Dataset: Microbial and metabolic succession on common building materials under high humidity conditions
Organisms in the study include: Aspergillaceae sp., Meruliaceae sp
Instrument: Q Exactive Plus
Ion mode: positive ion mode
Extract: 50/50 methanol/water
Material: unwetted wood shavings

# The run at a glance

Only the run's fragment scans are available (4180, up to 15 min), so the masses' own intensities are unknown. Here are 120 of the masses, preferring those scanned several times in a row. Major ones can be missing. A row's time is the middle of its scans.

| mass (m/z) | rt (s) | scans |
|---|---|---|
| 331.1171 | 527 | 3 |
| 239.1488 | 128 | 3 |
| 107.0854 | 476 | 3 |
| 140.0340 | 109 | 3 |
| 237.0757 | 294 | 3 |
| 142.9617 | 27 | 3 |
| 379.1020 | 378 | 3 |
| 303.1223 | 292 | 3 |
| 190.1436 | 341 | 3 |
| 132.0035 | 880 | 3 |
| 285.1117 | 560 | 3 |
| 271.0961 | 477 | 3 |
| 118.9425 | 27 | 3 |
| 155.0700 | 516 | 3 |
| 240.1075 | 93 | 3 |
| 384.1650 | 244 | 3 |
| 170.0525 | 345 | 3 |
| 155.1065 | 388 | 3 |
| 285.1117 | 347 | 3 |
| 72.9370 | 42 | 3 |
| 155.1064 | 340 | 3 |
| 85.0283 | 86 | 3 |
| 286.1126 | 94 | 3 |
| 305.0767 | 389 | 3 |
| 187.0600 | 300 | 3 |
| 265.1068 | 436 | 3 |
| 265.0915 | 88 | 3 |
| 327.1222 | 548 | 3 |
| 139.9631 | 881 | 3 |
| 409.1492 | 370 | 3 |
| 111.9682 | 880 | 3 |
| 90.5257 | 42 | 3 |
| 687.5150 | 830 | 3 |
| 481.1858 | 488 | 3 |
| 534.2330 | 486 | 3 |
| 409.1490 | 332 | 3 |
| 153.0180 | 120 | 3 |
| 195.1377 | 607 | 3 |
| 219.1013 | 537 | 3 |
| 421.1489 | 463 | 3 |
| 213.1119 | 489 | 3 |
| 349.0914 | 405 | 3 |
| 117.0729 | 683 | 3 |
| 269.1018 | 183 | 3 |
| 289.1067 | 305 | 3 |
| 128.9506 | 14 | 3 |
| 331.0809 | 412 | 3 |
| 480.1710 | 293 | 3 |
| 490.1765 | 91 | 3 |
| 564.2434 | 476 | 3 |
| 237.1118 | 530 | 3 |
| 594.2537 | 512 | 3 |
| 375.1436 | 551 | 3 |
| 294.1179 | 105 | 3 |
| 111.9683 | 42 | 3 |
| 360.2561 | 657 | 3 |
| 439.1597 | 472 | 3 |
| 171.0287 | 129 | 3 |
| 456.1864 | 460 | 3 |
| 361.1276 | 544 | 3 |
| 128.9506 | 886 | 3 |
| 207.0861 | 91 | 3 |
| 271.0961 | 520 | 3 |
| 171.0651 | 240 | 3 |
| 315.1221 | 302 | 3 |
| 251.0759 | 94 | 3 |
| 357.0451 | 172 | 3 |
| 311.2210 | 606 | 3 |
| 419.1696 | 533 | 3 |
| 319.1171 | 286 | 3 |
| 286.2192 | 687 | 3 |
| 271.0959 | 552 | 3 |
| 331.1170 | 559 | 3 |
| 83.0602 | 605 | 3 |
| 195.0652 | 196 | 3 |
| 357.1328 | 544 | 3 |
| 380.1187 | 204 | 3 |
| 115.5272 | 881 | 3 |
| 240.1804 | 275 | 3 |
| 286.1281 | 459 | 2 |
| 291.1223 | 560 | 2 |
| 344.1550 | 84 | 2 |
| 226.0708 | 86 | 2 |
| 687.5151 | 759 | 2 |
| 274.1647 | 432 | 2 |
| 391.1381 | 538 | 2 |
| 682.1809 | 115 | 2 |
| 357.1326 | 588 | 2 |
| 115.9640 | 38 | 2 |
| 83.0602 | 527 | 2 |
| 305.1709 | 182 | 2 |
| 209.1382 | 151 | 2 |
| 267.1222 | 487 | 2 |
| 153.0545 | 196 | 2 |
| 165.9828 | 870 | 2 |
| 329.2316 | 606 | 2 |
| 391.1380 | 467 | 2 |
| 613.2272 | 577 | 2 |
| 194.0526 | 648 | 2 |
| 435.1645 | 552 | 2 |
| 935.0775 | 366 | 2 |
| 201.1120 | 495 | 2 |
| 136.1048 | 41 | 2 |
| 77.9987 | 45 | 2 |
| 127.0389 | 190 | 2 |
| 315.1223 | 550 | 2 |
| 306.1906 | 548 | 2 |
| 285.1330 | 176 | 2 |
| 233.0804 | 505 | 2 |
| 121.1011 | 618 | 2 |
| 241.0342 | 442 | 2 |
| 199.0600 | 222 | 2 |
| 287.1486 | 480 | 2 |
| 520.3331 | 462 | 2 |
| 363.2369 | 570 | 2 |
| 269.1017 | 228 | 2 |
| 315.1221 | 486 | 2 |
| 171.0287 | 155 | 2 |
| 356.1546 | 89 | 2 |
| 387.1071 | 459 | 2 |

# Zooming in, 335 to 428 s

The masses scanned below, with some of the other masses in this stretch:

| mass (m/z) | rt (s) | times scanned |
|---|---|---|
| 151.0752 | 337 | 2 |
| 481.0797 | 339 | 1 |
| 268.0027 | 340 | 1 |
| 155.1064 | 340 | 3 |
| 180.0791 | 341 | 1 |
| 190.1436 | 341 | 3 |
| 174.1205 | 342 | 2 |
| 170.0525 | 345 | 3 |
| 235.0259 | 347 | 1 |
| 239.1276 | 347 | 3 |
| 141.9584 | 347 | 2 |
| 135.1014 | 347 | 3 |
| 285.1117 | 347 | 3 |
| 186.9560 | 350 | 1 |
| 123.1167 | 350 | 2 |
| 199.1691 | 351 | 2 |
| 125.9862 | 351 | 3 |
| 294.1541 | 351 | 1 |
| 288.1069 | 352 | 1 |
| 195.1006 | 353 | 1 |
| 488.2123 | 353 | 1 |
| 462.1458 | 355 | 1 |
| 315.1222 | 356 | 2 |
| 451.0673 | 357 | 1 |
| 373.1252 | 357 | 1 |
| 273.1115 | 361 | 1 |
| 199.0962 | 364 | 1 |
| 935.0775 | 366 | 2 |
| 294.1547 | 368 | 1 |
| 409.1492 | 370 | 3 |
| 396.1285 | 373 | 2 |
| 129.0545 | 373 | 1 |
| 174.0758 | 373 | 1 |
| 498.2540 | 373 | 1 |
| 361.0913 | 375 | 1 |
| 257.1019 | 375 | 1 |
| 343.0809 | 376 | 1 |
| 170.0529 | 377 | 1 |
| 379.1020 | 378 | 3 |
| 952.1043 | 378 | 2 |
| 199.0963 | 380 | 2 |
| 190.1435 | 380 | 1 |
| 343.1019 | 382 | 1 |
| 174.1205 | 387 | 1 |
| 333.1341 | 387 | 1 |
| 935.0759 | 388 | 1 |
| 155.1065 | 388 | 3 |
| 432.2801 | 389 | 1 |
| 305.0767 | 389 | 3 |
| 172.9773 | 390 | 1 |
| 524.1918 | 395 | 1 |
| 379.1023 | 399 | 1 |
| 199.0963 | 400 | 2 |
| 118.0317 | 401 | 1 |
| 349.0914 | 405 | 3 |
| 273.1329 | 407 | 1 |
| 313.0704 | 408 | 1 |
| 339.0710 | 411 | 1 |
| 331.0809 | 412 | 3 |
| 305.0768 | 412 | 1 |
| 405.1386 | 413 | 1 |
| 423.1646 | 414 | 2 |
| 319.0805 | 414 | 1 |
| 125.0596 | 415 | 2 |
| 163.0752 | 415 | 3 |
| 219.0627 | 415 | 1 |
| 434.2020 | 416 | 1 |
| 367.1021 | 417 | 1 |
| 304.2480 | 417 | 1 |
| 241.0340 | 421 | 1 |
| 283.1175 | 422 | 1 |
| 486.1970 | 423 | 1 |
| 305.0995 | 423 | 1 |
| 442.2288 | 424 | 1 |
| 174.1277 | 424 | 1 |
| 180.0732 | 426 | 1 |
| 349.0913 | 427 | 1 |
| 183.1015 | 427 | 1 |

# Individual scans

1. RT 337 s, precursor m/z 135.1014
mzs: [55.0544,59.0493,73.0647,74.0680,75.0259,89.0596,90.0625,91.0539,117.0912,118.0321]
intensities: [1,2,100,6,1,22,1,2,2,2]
Ion formula C6H15O3+; adduct and structure open. Estimated probability 1.00. Likely class: Organooxygen compounds.
Fragment ions:
- m/z 73.0647 C4H9O+ (C2H6O2 lost)
- m/z 89.0596 C4H9O2+ (C2H6O lost)

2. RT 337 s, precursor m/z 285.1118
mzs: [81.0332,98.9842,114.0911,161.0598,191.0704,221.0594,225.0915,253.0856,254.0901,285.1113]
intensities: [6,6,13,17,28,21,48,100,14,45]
Ion formula C17H17O4+; adduct and structure open. Estimated probability 1.00.
Fragment ions:
- m/z 81.0332 C5H5O+
- m/z 161.0598 C10H9O2+ (C7H8O2 lost)
- m/z 191.0704 C11H11O3+ (C6H6O lost)
- m/z 221.0594 C15H9O2+
- m/z 225.0915 C15H13O2+ (C2H4O2 lost)
- m/z 253.0856 C16H13O3+ (CH4O lost)
- m/z 285.1113 precursor

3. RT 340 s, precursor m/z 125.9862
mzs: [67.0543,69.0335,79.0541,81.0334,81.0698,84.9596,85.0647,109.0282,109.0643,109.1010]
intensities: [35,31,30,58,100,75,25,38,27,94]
No confident formula. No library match.

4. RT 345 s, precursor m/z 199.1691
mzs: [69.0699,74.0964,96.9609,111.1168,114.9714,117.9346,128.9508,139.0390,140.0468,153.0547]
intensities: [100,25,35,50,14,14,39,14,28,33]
C12H23O2+; most likely C12H22O2 as [M+H]+. No structure assigned. Some main peaks are unassigned, so the spectrum may be mixed.

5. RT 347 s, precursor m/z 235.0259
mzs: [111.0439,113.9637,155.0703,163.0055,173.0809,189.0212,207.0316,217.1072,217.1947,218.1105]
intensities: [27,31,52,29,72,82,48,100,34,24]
Mass differences fit CO to 207.0316, CH2O2 to 189.0212, SO3 to 155.0703. Fragments with one fitting formula: 155.0703 C8H11O3+, 111.0439 C6H7O2+. No confident formula. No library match.

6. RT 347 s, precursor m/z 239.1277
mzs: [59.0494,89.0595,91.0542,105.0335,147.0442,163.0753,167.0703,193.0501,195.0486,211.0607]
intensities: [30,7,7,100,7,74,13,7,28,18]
C13H19O4+; most likely C13H18O4 as [M+H]+. No structure assigned. Estimated probability 0.94.
Possible structures for C13H18O4 [M+H]+ (probability):
- 2-[2-(2-methoxyethoxy)ethoxy]-1-phenylethanone, COCCOCCOCC(=O)c1ccccc1: 14%
- 1-(2-hydroxypropoxy)propan-2-yl benzoate, CC(O)COCC(C)OC(=O)c1ccccc1: 9%
- other: 77%
Fragment ions:
- m/z 59.0494 C3H7O+ (C10H12O3 lost)
- m/z 89.0595 C4H9O2+ (C9H10O2 lost)
- m/z 91.0542 C7H7+ (C6H12O4 lost)
- m/z 105.0335 C7H5O+ (C6H14O3 lost)
- m/z 163.0753 C10H11O2+ (C3H8O2 lost)
- m/z 167.0703 C9H11O3+ (C4H8O lost)

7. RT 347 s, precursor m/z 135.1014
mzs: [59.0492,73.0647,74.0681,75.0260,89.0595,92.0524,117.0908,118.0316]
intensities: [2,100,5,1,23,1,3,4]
[M+H]+ of C6H14O3, probably 2-(2-Ethoxyethoxy)ethanol, CCOCCOCCO. Estimated probability 0.80. Likely class: Organooxygen compounds.
Possible structures for C6H14O3 [M+H]+ (probability):
- 2-(2-Ethoxyethoxy)ethanol, CCOCCOCCO: 80%
- other: 20%
Fragment ions:
- m/z 73.0647 C4H9O+ (C2H6O2 lost)
- m/z 89.0595 C4H9O2+ (C2H6O lost)

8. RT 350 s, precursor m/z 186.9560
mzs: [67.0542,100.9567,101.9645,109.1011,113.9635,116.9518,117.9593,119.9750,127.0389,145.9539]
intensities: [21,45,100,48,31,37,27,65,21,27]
Likely inorganic or metal-containing ion. Estimated probability 0.80.

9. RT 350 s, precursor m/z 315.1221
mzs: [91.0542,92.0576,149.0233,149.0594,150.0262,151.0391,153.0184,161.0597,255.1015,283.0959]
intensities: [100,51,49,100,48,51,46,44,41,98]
C18H19O5+; most likely C18H18O5 as [M+H]+. No structure assigned. Estimated probability 0.73.
Fragment ions:
- m/z 91.0542 C7H7+
- m/z 149.0233 C8H5O3+ (C10H14O2 lost)
- m/z 149.0594 C9H9O2+ (C9H10O3 lost)
- m/z 151.0391 C8H7O3+ (C10H12O2 lost)
- m/z 153.0184 C7H5O4+ (C11H14O lost)
- m/z 161.0597 C10H9O2+ (C8H10O3 lost)
- m/z 255.1015 C16H15O3+ (C2H4O2 lost)
- m/z 283.0959 C17H15O4+ (CH4O lost)

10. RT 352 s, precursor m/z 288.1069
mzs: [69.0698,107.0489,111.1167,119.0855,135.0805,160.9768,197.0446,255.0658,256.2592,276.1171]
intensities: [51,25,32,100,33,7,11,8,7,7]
Ion formula probably C12H18NO7+. Estimated probability 0.53.
Fragment ions:
- m/z 69.0698 C5H9+
- m/z 107.0489 C7H7O+ (C5H11NO6 lost)
- m/z 111.1167 C8H15+ (C4H3NO7 lost)
- m/z 119.0855 C9H11+ (C3H7NO7 lost)
- m/z 135.0805 C9H11O+ (C3H7NO6 lost)
- m/z 197.0446 C9H9O5+ (C3H9NO2 lost)

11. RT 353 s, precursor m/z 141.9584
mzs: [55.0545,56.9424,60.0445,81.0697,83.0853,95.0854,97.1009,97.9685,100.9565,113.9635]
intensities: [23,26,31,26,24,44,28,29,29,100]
Reads as iron adduct ion (FeC3H4NO2+). Estimated probability 0.97.

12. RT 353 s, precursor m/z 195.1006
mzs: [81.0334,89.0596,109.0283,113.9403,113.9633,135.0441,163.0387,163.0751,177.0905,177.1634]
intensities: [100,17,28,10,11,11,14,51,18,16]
C11H15O3+; most likely C11H14O3 as [M+H]+. No structure assigned. Estimated probability 0.80.
Fragment ions:
- m/z 81.0334 C5H5O+ (C6H10O2 lost)
- m/z 109.0283 C6H5O2+ (C5H10O lost)
- m/z 135.0441 C8H7O2+ (C3H8O lost)
- m/z 163.0751 C10H11O2+ (CH4O lost)
- m/z 177.0905 C11H13O2+ (H2O lost)

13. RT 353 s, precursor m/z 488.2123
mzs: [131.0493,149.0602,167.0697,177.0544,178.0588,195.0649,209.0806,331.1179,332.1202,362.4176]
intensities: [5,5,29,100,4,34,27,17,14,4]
C22H34NO11+; most likely C22H30O11 as [M+NH4]+. No structure assigned. Estimated probability 0.87.
Fragment ions:
- m/z 131.0493 C9H7O+
- m/z 149.0602 C9H9O2+
- m/z 167.0697 C9H11O3+
- m/z 177.0544 C10H9O3+
- m/z 195.0649 C10H11O4+
- m/z 209.0806 C11H13O4+

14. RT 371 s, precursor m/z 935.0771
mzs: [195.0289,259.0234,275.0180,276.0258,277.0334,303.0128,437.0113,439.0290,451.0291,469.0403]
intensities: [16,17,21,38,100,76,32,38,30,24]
[M+H]+ of C41H26O26; a weak lead is Castalagin, O=C1OCC2OC(=O)c3cc(O)c(O)c(O)c3-c3c(O)c(O)c(O)c4c3C(=O)OC(C2OC(=O)c2cc(O)c(O)c(O)c2-c2c1cc(O)c(O)c2O)C1OC(=O)c2c-4c(O)c(O)c(O)c2C1O or something close to it. Estimated probability 0.52. Likely class: Tannins.
Possible structures for C41H26O26 [M+H]+ (probability):
- Castalagin, O=C1OCC2OC(=O)c3cc(O)c(O)c(O)c3-c3c(O)c(O)c(O)c4c3C(=O)OC(C2OC(=O)c2cc(O)c(O)c(O)c2-c2c1cc(O)c(O)c2O)C1OC(=O)c2c-4c(O)c(O)c(O)c2C1O: 43%
- O=C1OCC2OC(=O)c3cc(O)c(O)c(O)c3-c3c(O)c(O)c(O)c4c3C(=O)OC(C2OC(=O)c2cc(O)c(O)c(O)c2-c2cc1c(O)c(O)c2O)C1OC(=O)c2c-4c(O)c(O)c(O)c2C1O: 6%
- O=C1OC2C(COC(=O)c3cc(O)c(O)c(O)c3-c3cc1c(O)c(O)c3O)OC(=O)c1cc(O)c(O)c(O)c1-c1c(O)c(O)c(O)c3c1C(=O)OC2C1OC(=O)c2c-3c(O)c(O)c(O)c2C1O: 4%
- other: 47%
Fragment ions:
- m/z 195.0289 C9H7O5+
- m/z 259.0234 C13H7O6+
- m/z 275.0180 C13H7O7+
- m/z 276.0258 C13H8O7+•
- m/z 277.0334 C13H9O7+
- m/z 439.0290 C21H11O11+
- m/z 469.0403 C22H13O12+

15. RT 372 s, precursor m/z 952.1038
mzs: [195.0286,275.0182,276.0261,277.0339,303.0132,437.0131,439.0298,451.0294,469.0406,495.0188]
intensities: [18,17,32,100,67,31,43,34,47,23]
C41H30NO26+; most likely C41H26O26 as [M+NH4]+. No structure assigned. Estimated probability 0.93. Likely class: Tannins.
Possible structures for C41H26O26 [M+NH4]+ (probability):
- Castalagin, O=C1OCC2OC(=O)c3cc(O)c(O)c(O)c3-c3c(O)c(O)c(O)c4c3C(=O)OC(C2OC(=O)c2cc(O)c(O)c(O)c2-c2c1cc(O)c(O)c2O)C1OC(=O)c2c-4c(O)c(O)c(O)c2C1O: 18%
- O=C1OC2C(COC(=O)c3cc(O)c(O)c(O)c3-c3cc1c(O)c(O)c3O)OC(=O)c1cc(O)c(O)c(O)c1-c1c(O)c(O)c(O)c3c1C(=O)OC2C1OC(=O)c2c-3c(O)c(O)c(O)c2C1O: 4%
- O=C1OCC2OC(=O)c3cc(O)c(O)c(O)c3-c3c(O)c(O)c(O)c4c3C(=O)OC(C2OC(=O)c2cc(O)c(O)c(O)c2-c2cc1c(O)c(O)c2O)C1OC(=O)c2c-4c(O)c(O)c(O)c2C1O: 3%
- other: 75%
Fragment ions:
- m/z 195.0286 C9H7O5+
- m/z 275.0182 C13H7O7+
- m/z 276.0261 C13H8O7+•
- m/z 277.0339 C13H9O7+
- m/z 439.0298 C21H11O11+
- m/z 469.0406 C22H13O12+

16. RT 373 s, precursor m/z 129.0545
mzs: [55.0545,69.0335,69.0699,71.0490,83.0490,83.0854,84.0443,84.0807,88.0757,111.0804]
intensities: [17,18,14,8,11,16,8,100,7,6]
Mass differences fit CH2O2 to 83.0490, C2H4O2 to 69.0335, C2H2O3 to 55.0545. Fragments with one fitting formula: 84.0443 C4H6NO+, 83.0490 C5H7O+, 71.0490 C4H7O+, 69.0699 C5H9+, 69.0335 C4H5O+, 55.0545 C4H7+. No confident formula. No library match.

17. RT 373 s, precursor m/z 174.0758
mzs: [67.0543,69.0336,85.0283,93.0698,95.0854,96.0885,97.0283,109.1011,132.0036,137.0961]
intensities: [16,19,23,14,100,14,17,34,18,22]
Ion formula probably C7H12NO4+.

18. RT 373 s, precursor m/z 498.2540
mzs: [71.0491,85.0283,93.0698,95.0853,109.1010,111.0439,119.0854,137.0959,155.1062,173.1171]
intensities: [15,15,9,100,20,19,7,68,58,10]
C21H40NO12+; most likely C21H36O12 as [M+NH4]+. No structure assigned. Estimated probability 0.97.
Fragment ions:
- m/z 71.0491 C4H7O+
- m/z 85.0283 C4H5O2+
- m/z 93.0698 C7H9+
- m/z 95.0853 C7H11+
- m/z 109.1010 C8H13+
- m/z 111.0439 C6H7O2+
- m/z 119.0854 C9H11+
- m/z 137.0959 C9H13O+
- m/z 155.1062 C9H15O2+
- m/z 173.1171 C9H17O3+

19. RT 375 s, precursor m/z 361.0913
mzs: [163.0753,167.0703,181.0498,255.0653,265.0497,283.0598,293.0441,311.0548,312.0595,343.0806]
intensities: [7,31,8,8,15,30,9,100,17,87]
Ion formula C18H17O8+; adduct and structure open. Estimated probability 1.00.
Fragment ions:
- m/z 163.0753 C10H11O2+ (C8H6O6 lost)
- m/z 167.0703 C9H11O3+ (C9H6O5 lost)
- m/z 181.0498 C9H9O4+ (C9H8O4 lost)
- m/z 255.0653 C15H11O4+ (C3H6O4 lost)
- m/z 265.0497 C16H9O4+
- m/z 283.0598 C16H11O5+ (C2H6O3 lost)
- m/z 293.0441 C17H9O5+
- m/z 311.0548 C17H11O6+
- m/z 343.0806 C18H15O7+ (H2O lost)

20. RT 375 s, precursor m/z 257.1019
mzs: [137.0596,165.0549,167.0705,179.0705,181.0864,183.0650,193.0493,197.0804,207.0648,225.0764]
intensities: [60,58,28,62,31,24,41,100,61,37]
Ion formula C12H17O6+; adduct and structure open. Estimated probability 0.98.
Fragment ions:
- m/z 137.0596 C8H9O2+ (C4H8O4 lost)
- m/z 165.0549 C9H9O3+ (C3H8O3 lost)
- m/z 167.0705 C9H11O3+ (C3H6O3 lost)
- m/z 179.0705 C10H11O3+ (C2H6O3 lost)
- m/z 181.0864 C10H13O3+ (C2H4O3 lost)
- m/z 183.0650 C9H11O4+ (C3H6O2 lost)
- m/z 193.0493 C10H9O4+
- m/z 197.0804 C10H13O4+ (C2H4O2 lost)
- m/z 207.0648 C11H11O4+
- m/z 225.0764 C11H13O5+ (CH4O lost)

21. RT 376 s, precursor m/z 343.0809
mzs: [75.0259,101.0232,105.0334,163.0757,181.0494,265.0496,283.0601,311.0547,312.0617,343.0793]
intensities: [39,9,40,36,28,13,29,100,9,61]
Ion formula probably C18H15O7+. Estimated probability 0.81.
Possible structures for C18H14O7 [M+H]+ (probability):
- COC(=O)Cc1cc(O)cc2oc(-c3cc(O)ccc3O)cc(=O)c12: 16%
- COC(=O)Cc1cc(O)cc2oc(-c3ccc(O)cc3O)cc(=O)c12: 11%
- COC(=O)Cc1cc(O)cc2oc(-c3ccc(O)c(O)c3)cc(=O)c12: 4%
- other: 69%
Fragment ions:
- m/z 101.0232 C4H5O3+
- m/z 105.0334 C7H5O+
- m/z 163.0757 C10H11O2+ (C8H4O5 lost)
- m/z 181.0494 C9H9O4+ (C9H6O3 lost)
- m/z 265.0496 C16H9O4+ (C2H6O3 lost)
- m/z 283.0601 C16H11O5+ (C2H4O2 lost)
- m/z 311.0547 C17H11O6+ (CH4O lost)
- m/z 343.0793 precursor

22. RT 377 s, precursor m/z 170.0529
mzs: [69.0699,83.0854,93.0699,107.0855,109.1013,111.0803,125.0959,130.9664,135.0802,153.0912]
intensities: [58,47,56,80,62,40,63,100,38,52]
No confident formula. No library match.

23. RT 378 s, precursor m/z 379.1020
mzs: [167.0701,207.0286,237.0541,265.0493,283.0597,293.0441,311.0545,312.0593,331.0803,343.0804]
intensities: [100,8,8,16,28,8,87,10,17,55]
C18H19O9+; most likely C18H18O9 as [M+H]+. No structure assigned. Estimated probability 0.98.
Fragment ions:
- m/z 167.0701 C9H11O3+
- m/z 207.0286 C10H7O5+ (C8H12O4 lost)
- m/z 237.0541 C15H9O3+
- m/z 265.0493 C16H9O4+
- m/z 283.0597 C16H11O5+
- m/z 293.0441 C17H9O5+
- m/z 311.0545 C17H11O6+
- m/z 331.0803 C17H15O7+ (CH4O2 lost)
- m/z 343.0804 C18H15O7+ (2 H2O lost)

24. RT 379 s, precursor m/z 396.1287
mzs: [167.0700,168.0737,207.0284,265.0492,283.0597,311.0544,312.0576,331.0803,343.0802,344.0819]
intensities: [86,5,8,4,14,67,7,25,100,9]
Appears at about the same time as scan 23, and the two masses fit one molecule, C18H18O9, as [M+H]+ there and [M+NH4]+ here. The ion is then C18H22NO9+.
Fragment ions:
- m/z 167.0700 C9H11O3+
- m/z 207.0284 C10H7O5+ (C8H15NO4 lost)
- m/z 265.0492 C16H9O4+
- m/z 283.0597 C16H11O5+
- m/z 311.0544 C17H11O6+
- m/z 331.0803 C17H15O7+
- m/z 343.0802 C18H15O7+ (2 H2O + NH3 lost)

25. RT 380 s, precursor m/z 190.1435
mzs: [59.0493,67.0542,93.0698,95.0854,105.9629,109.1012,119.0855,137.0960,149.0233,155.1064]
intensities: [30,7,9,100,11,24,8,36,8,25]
C9H20NO3+; most likely C9H16O3 as [M+NH4]+. No structure assigned. Estimated probability 0.98.
Fragment ions:
- m/z 59.0493 C3H7O+ (C6H13NO2 lost)
- m/z 67.0542 C5H7+
- m/z 93.0698 C7H9+
- m/z 95.0854 C7H11+
- m/z 109.1012 C8H13+
- m/z 119.0855 C9H11+
- m/z 137.0960 C9H13O+ (2 H2O + NH3 lost)
- m/z 155.1064 C9H15O2+ (H2O + NH3 lost)

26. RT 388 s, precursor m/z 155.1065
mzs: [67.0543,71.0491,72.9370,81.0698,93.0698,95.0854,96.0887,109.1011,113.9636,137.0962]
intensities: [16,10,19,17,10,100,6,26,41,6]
Ion formula C9H15O2+; adduct and structure open. Estimated probability 1.00.
Possible structures (probability):
- 5-pentyl-3H-furan-2-one, CCCCCC1=CCC(=O)O1 as [M+H]+: 9%
- 4-oxononanoic acid, CCCCCC(=O)CCC(=O)O as [M+H-H2O]+: 6%
- other: 85%
Fragment ions:
- m/z 67.0543 C5H7+ (C4H8O2 lost)
- m/z 71.0491 C4H7O+ (C5H8O lost)
- m/z 81.0698 C6H9+ (C3H6O2 lost)
- m/z 93.0698 C7H9+ (C2H6O2 lost)
- m/z 95.0854 C7H11+ (C2H4O2 lost)
- m/z 109.1011 C8H13+ (CH2O2 lost)
- m/z 137.0962 C9H13O+ (H2O lost)

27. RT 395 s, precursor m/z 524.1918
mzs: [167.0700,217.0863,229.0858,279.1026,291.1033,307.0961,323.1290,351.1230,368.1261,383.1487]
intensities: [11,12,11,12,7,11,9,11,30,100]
Candidate ion formulas, none certain: C28H30NO9+ 0.72. Under C28H30NO9+: fragments: 383.1487 C22H23O6+, 351.1230 C21H19O5+, 323.1290 C20H19O4+, 307.0961 C19H15O4+, 279.1026 C18H15O3+, 229.0858 C14H13O3+, 217.0863 C13H13O3+, 167.0700 C9H11O3+. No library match.

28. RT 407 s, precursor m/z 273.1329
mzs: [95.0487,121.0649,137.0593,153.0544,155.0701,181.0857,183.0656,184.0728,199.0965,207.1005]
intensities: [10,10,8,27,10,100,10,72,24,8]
Best formula C13H20O6 as [M+H]+; not identified further.
Fragment ions:
- m/z 95.0487 C6H7O+ (C7H14O5 lost)
- m/z 121.0649 C8H9O+ (C5H12O5 lost)
- m/z 137.0593 C8H9O2+ (C5H12O4 lost)
- m/z 153.0544 C8H9O3+ (C5H12O3 lost)
- m/z 155.0701 C8H11O3+ (C5H10O3 lost)
- m/z 181.0857 C10H13O3+ (C3H8O3 lost)
- m/z 183.0656 C9H11O4+ (C4H10O2 lost)
- m/z 199.0965 C10H15O4+ (C3H6O2 lost)
- m/z 207.1005 C12H15O3+

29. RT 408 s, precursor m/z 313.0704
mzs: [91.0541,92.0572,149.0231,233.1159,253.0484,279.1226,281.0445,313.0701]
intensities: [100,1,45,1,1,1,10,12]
Ion formula C17H13O6+; adduct and structure open. This ion alone may not settle the call. Estimated probability 0.93.
Fragment ions:
- m/z 91.0541 C7H7+
- m/z 149.0231 C8H5O3+ (C9H8O3 lost)
- m/z 281.0445 C16H9O5+ (CH4O lost)
- m/z 313.0701 precursor

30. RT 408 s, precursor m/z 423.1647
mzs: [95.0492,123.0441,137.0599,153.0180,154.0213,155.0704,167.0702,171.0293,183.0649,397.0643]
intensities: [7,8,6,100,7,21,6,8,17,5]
Ion formula probably C21H27O9+. The call may need more than this one scan. Estimated probability 0.70.
Possible structures for C21H26O9 [M+H]+ (probability):
- COc1cc(C(O)C(CO)Oc2c(OC)cc(C(=O)CCO)cc2OC)ccc1O: 21%
- other: 79%
Fragment ions:
- m/z 95.0492 C6H7O+
- m/z 123.0441 C7H7O2+
- m/z 137.0599 C8H9O2+
- m/z 153.0180 C7H5O4+
- m/z 155.0704 C8H11O3+
- m/z 167.0702 C9H11O3+
- m/z 171.0293 C7H7O5+
- m/z 183.0649 C9H11O4+

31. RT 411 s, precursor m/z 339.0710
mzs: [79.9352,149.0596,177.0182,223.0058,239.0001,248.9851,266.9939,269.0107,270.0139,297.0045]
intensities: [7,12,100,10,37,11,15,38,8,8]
Mass differences fit C6H10O5 to 177.0182. No confident formula. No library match.

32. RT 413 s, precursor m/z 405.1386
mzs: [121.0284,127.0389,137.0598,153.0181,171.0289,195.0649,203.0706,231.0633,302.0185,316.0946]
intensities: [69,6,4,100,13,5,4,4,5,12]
Ion formula probably C17H25O11+. Estimated probability 0.64.
Fragment ions:
- m/z 121.0284 C7H5O2+
- m/z 127.0389 C6H7O3+
- m/z 153.0181 C7H5O4+
- m/z 171.0289 C7H7O5+
- m/z 195.0649 C10H11O4+
- m/z 316.0946 C17H16O6+•

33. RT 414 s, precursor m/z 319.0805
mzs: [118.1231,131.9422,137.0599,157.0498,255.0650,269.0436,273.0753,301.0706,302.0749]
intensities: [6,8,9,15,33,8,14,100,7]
C16H15O7+; most likely C16H14O7 as [M+H]+. No structure assigned. Estimated probability 0.93.
Fragment ions:
- m/z 137.0599 C8H9O2+ (C8H6O5 lost)
- m/z 157.0498 C7H9O4+ (C9H6O3 lost)
- m/z 255.0650 C15H11O4+ (CH2O2 + H2O lost)
- m/z 269.0436 C15H9O5+
- m/z 273.0753 C15H13O5+ (CH2O2 lost)
- m/z 301.0706 C16H13O6+ (H2O lost)

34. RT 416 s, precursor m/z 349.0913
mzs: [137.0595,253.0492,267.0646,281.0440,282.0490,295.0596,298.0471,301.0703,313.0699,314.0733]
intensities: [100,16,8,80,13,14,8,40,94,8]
C17H17O8+; most likely C17H16O8 as [M+H]+. No structure assigned. Estimated probability 0.99.
Fragment ions:
- m/z 137.0595 C8H9O2+
- m/z 253.0492 C15H9O4+
- m/z 267.0646 C16H11O4+
- m/z 281.0440 C16H9O5+
- m/z 295.0596 C17H11O5+ (3 H2O lost)
- m/z 301.0703 C16H13O6+ (CH4O2 lost)
- m/z 313.0699 C17H13O6+ (2 H2O lost)

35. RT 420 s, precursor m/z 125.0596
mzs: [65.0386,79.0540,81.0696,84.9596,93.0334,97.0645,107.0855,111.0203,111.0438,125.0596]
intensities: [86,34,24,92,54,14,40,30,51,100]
Ion formula C7H9O2+; adduct and structure open. May be an in-source fragment. Estimated probability 1.00.
Fragment ions:
- m/z 65.0386 C5H5+ (C2H4O2 lost)
- m/z 79.0540 C6H7+ (CH2O2 lost)
- m/z 81.0696 C6H9+ (CO2 lost)
- m/z 93.0334 C6H5O+ (CH4O lost)
- m/z 97.0645 C6H9O+ (CO lost)
- m/z 111.0438 C6H7O2+ (CH2 lost)
- m/z 125.0596 precursor

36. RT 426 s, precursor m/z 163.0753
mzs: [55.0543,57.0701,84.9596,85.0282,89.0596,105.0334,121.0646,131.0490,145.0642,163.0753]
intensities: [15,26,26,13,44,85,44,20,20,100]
Ion formula C10H11O2+; adduct and structure open. May be an in-source fragment. Estimated probability 1.00.
Fragment ions:
- m/z 55.0543 C4H7+ (C6H4O2 lost)
- m/z 85.0282 C4H5O2+ (C6H6 lost)
- m/z 105.0334 C7H5O+ (C3H6O lost)
- m/z 121.0646 C8H9O+ (C2H2O lost)
- m/z 131.0490 C9H7O+ (CH4O lost)
- m/z 145.0642 C10H9O+ (H2O lost)
- m/z 163.0753 precursor

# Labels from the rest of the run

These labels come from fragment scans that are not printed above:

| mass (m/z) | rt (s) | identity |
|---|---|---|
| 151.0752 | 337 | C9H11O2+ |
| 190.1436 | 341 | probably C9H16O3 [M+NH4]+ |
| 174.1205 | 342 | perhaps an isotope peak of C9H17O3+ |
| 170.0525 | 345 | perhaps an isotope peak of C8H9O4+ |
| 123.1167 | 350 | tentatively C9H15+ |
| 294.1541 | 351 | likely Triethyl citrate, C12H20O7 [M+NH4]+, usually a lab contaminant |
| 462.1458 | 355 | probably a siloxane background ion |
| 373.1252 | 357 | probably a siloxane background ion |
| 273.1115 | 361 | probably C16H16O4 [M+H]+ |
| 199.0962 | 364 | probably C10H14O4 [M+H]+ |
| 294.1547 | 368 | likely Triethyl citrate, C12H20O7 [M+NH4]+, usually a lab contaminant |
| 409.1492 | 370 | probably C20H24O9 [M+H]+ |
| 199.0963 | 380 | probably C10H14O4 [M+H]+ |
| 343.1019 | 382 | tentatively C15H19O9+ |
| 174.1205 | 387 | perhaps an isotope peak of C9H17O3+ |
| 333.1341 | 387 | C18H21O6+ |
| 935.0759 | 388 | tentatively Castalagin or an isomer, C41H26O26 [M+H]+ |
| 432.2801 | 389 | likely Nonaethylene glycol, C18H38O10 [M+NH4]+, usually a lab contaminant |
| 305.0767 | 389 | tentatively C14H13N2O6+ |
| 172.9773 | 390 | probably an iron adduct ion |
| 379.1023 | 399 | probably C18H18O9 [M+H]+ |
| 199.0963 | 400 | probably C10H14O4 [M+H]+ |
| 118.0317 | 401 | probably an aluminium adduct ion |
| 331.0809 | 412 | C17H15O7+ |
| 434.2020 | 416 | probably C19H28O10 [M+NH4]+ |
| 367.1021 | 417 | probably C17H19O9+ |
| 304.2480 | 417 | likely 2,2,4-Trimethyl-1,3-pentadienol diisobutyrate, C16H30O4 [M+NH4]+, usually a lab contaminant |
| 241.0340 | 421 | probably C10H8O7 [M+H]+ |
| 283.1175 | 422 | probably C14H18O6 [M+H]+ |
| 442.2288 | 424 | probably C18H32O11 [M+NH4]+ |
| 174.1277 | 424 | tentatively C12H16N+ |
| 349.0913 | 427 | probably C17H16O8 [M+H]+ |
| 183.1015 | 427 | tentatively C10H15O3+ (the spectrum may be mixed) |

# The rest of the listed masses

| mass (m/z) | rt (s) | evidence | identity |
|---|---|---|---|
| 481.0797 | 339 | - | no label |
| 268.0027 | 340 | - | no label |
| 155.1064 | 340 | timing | probably [M+H-H2O]+ of the molecule that gives 190.1436 (C9H16O3) |
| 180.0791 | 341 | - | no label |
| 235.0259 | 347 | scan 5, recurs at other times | no label (perhaps background, or a peak's tail) |
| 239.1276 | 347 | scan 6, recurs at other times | probably C13H18O4 [M+H]+ (perhaps background, or a peak's tail) |
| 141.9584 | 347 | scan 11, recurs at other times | probably an iron adduct ion (perhaps background, or a peak's tail) |
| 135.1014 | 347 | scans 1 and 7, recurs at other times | likely 2-(2-Ethoxyethoxy)ethanol, C6H14O3 [M+H]+, usually a lab contaminant (perhaps background, or a peak's tail) |
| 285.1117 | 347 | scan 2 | C17H17O4+ |
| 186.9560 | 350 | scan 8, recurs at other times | probably an inorganic or metal-containing ion (perhaps background, or a peak's tail) |
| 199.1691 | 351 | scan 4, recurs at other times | probably C12H22O2 [M+H]+ (the spectrum may be mixed) (perhaps background, or a peak's tail) |
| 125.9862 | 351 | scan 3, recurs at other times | no label (perhaps background, or a peak's tail) |
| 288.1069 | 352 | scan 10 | tentatively C12H18NO7+ |
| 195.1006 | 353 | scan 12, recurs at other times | probably C11H14O3 [M+H]+ (perhaps background, or a peak's tail) |
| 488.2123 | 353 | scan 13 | probably C22H30O11 [M+NH4]+ |
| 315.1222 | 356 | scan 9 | probably C18H18O5 [M+H]+ |
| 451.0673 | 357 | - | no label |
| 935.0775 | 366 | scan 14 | tentatively Castalagin or an isomer, C41H26O26 [M+H]+ |
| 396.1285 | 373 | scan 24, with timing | probably [M+NH4]+ of the molecule that gives 379.1020 (C18H18O9) |
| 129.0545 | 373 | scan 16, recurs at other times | no label (perhaps background, or a peak's tail) |
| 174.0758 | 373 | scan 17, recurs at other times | tentatively C7H12NO4+ (perhaps background, or a peak's tail) |
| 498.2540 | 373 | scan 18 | probably C21H36O12 [M+NH4]+ |
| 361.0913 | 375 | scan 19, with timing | probably [M+H-H2O]+ of the molecule that gives 379.1020 (C18H18O9) |
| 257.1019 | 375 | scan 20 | C12H17O6+ |
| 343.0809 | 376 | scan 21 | tentatively C18H15O7+ |
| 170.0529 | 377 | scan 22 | no label |
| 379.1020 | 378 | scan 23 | probably C18H18O9 [M+H]+ |
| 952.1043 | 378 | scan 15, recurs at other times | probably C41H26O26 [M+NH4]+ (perhaps background, or a peak's tail) |
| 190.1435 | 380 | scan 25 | probably C9H16O3 [M+NH4]+ |
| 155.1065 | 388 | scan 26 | C9H15O2+ |
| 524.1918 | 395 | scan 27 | no label |
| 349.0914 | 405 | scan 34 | probably C17H16O8 [M+H]+ |
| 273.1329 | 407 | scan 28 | probably C13H20O6 [M+H]+ |
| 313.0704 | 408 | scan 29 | probably C17H13O6+ |
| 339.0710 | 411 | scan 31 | no label |
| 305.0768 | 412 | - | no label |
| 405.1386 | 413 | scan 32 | tentatively C17H25O11+ |
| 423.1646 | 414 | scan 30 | tentatively C21H27O9+ |
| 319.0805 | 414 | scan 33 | probably C16H14O7 [M+H]+ |
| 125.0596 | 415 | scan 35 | C7H9O2+ |
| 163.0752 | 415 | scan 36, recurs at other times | C10H11O2+ (perhaps background, or a peak's tail) |
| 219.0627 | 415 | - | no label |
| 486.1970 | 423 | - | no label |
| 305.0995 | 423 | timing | probably [M+Na]+ of the molecule that gives 283.1175 (C14H18O6) |
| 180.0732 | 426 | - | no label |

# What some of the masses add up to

- At 341 s, 2 masses probably come from one molecule, C9H16O3: 190.1436 [M+NH4]+ and 155.1064 [M+H-H2O]+.
- At 378 s, 3 masses probably come from one molecule, C18H18O9: 379.1020 [M+H]+, 396.1285 [M+NH4]+ and 361.0913 [M+H-H2O]+.
- At 422 s, 2 masses probably come from one molecule, C14H18O6: 283.1175 [M+H]+ and 305.0995 [M+Na]+.